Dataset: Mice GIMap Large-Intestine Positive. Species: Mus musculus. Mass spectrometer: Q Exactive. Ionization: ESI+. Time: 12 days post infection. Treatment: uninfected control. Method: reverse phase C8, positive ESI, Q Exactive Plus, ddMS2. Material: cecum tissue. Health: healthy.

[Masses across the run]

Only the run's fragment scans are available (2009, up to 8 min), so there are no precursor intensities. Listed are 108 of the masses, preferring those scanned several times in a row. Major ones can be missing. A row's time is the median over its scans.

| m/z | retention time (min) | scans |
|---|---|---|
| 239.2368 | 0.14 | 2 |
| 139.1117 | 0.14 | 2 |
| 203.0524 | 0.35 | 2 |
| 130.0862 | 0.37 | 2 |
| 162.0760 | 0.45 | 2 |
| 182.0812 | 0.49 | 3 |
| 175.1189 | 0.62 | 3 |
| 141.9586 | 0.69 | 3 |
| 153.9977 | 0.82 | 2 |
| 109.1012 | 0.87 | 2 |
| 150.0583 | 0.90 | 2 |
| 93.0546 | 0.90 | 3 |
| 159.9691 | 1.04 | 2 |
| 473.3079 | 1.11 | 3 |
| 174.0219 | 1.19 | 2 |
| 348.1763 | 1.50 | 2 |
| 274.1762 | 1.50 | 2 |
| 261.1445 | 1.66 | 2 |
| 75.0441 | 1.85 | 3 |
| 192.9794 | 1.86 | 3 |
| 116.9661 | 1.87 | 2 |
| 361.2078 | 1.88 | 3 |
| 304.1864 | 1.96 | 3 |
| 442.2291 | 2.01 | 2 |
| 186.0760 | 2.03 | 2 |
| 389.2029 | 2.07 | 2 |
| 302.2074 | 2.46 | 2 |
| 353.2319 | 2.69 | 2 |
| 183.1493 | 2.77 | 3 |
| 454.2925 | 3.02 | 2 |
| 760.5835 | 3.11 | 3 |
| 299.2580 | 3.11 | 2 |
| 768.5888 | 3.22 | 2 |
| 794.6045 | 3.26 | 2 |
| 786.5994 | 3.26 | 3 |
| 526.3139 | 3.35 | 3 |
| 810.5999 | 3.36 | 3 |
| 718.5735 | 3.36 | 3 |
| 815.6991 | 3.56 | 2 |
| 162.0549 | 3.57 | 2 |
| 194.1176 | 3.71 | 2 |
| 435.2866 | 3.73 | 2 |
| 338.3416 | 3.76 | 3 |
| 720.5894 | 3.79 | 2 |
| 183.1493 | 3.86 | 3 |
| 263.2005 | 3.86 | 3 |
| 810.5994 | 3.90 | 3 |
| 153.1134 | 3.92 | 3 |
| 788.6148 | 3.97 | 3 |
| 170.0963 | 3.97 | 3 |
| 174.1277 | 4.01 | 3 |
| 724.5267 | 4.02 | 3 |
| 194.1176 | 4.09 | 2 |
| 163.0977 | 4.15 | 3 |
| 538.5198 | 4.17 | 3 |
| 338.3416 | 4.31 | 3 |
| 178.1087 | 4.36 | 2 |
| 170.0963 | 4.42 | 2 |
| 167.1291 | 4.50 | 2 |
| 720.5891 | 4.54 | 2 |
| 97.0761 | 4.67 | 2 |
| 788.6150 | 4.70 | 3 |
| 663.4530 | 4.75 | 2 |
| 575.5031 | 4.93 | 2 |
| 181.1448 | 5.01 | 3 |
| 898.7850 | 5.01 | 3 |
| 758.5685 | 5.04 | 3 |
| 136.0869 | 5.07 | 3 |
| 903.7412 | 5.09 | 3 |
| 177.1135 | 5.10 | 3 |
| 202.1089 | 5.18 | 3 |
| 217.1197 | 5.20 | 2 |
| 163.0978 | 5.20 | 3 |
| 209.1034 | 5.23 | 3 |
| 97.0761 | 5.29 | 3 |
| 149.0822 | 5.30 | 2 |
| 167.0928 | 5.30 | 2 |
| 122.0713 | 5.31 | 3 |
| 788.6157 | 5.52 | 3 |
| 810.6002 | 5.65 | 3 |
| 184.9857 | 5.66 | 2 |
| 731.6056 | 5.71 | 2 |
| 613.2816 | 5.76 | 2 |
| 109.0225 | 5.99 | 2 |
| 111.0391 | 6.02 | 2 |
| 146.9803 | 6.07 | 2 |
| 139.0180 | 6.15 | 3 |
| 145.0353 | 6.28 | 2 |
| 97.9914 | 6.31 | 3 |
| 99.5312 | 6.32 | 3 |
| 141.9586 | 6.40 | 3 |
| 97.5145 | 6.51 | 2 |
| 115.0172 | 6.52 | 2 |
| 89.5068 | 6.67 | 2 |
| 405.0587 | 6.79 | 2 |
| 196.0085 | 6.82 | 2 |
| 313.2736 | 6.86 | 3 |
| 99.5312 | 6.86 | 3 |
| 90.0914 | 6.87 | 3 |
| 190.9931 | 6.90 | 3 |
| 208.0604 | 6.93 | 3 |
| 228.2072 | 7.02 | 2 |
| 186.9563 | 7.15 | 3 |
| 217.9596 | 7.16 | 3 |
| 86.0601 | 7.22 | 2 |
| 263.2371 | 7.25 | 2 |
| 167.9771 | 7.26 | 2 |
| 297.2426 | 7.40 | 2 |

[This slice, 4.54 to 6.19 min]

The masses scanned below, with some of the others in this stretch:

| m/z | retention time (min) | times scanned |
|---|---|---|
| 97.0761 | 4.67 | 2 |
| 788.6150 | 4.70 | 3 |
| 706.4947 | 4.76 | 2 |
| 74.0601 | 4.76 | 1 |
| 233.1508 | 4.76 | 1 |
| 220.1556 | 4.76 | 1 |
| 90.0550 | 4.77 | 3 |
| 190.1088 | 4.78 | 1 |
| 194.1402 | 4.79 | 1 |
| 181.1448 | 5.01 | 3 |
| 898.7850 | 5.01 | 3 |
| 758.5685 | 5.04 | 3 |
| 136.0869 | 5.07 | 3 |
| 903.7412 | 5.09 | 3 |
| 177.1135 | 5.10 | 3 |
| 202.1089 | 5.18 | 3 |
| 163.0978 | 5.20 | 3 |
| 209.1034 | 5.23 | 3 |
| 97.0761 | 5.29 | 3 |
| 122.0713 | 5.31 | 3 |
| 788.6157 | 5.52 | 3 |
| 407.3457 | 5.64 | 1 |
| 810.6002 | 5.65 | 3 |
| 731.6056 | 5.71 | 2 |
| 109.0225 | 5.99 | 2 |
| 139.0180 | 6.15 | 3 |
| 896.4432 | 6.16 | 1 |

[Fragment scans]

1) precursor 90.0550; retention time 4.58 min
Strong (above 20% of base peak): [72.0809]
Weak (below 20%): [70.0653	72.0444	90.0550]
The ion is C3H8NO2+. Much of the strong signal is not assigned to this ion.

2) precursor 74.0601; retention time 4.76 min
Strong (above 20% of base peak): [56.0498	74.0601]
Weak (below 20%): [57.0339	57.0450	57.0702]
Tentatively Aminoacetone, CC(=O)CN (C3H7NO, [M+H]+). Estimated probability 0.52.
Fragment ions:
m/z 56.0498 C3H6N+ loss of H2O
m/z 57.0339 C3H5O+ loss of NH3
m/z 74.0601 C3H8NO+ (precursor)
Ranked candidates for C3H7NO [M+H]+:
Aminoacetone, CC(=O)CN, p=0.52
other, p=0.48

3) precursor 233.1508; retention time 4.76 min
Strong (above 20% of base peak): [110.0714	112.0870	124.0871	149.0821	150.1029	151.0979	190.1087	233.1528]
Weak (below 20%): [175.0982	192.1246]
Formula candidates: C11H17N6+ 0.71. If C11H17N6+: assigned product ions: 192.1246 C9H14N5+, 190.1087 C9H12N5+, 175.0982 C9H11N4+, 151.0979 C7H11N4+, 150.1029 C8H12N3+, 149.0821 C7H9N4+, 124.0871 C6H10N3+, 112.0870 C5H10N3+, 110.0714 C5H8N3+. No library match.

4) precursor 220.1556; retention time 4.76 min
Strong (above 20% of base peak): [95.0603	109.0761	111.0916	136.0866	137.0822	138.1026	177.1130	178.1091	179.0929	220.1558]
Tentative composition C11H18N5+. Estimated probability 0.52.
Fragment ions:
m/z 95.0603 C5H7N2+
m/z 109.0761 C6H9N2+
m/z 111.0916 C6H11N2+
m/z 136.0866 C7H10N3+ loss of C4H8N2
m/z 137.0822 C6H9N4+ loss of C5H9N
m/z 138.1026 C7H12N3+ loss of C4H6N2
m/z 178.1091 C8H12N5+ loss of C3H6
m/z 220.1558 C11H18N5+ (precursor)

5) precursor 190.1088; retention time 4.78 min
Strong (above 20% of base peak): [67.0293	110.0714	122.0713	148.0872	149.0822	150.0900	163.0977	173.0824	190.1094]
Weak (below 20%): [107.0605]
The ion is C9H12N5+. This scan alone may not settle the call. Estimated probability 0.97.
Fragment ions:
m/z 67.0293 C3H3N2+
m/z 107.0605 C6H7N2+ loss of C3H5N3
m/z 110.0714 C5H8N3+ loss of C4H4N2
m/z 122.0713 C6H8N3+ loss of C3H4N2
m/z 148.0872 C8H10N3+ loss of CH2N2
m/z 149.0822 C7H9N4+ loss of C2H3N
m/z 150.0900 C7H10N4+•
m/z 163.0977 C8H11N4+ loss of HCN
m/z 173.0824 C9H9N4+ loss of NH3
m/z 190.1094 C9H12N5+ (precursor)

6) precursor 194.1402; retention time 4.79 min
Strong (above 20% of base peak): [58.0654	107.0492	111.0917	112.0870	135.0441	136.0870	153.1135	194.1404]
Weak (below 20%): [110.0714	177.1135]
Tentative composition C9H16N5+. Estimated probability 0.83.
Fragment ions:
m/z 58.0654 C3H8N+
m/z 110.0714 C5H8N3+ loss of C4H8N2
m/z 111.0917 C6H11N2+ loss of C3H5N3
m/z 112.0870 C5H10N3+ loss of C4H6N2
m/z 136.0870 C7H10N3+ loss of C2H6N2
m/z 153.1135 C7H13N4+ loss of C2H3N
m/z 194.1404 C9H16N5+ (precursor)

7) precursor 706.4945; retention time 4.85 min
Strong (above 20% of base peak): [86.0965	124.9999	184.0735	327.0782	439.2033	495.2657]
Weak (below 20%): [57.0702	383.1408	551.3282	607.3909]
Fragments with one fitting formula: 86.0965 C5H12N+, 57.0702 C4H9+. No formula scored well. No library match.

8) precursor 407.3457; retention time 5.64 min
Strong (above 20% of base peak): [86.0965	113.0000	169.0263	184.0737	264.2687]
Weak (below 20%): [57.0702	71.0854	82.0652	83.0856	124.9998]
Fragments with one fitting formula: 86.0965 C5H12N+, 82.0652 C5H8N+, 71.0854 C5H11+, 57.0702 C4H9+. No formula scored well. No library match.

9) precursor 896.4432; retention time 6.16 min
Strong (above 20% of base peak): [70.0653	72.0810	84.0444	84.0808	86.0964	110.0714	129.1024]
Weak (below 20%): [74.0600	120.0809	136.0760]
Fragments with one fitting formula: 136.0760 C8H10NO+, 129.1024 C6H13N2O+, 120.0809 C8H10N+, 110.0714 C5H8N3+, 86.0964 C5H12N+, 84.0808 C5H10N+, 84.0444 C4H6NO+, 74.0600 C3H8NO+, 72.0810 C4H10N+, 70.0653 C4H8N+. No formula scored well. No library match.

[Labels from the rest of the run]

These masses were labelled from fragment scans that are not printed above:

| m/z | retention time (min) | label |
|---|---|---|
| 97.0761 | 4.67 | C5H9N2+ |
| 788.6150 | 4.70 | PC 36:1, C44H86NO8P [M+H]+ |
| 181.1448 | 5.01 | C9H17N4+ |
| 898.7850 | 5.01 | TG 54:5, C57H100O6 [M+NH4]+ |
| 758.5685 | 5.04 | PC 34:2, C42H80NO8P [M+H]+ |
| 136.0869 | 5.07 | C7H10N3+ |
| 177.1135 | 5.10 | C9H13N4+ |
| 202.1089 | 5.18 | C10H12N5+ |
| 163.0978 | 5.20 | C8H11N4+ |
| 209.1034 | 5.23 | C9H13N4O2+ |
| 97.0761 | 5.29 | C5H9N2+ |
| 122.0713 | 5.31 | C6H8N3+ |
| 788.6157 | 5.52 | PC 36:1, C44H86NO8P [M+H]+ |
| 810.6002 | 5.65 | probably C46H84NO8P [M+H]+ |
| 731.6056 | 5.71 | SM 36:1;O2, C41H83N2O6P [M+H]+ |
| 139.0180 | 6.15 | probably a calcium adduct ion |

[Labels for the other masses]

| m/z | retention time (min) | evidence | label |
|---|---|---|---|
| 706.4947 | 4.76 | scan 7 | unknown |
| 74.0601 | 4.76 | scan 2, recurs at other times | tentatively Aminoacetone, C3H7NO [M+H]+ (perhaps background, or a peak's tail) |
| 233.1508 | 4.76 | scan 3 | unknown |
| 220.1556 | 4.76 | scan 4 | tentatively C11H18N5+ |
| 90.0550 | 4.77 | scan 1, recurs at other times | probably C3H8NO2+ (the spectrum may be mixed) (perhaps background, or a peak's tail) |
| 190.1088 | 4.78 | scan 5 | probably C9H12N5+ |
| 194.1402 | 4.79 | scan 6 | tentatively C9H16N5+ |
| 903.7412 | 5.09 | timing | probably [M+Na]+ of the molecule that gives 898.7850 (TG 54:5) |
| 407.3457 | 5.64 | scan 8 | unknown |
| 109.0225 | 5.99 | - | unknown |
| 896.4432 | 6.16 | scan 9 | unknown |

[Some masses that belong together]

- At 5.01 min, 2 masses probably come from one molecule, TG 54:5 (C57H100O6): 898.7850 [M+NH4]+ and 903.7412 [M+Na]+.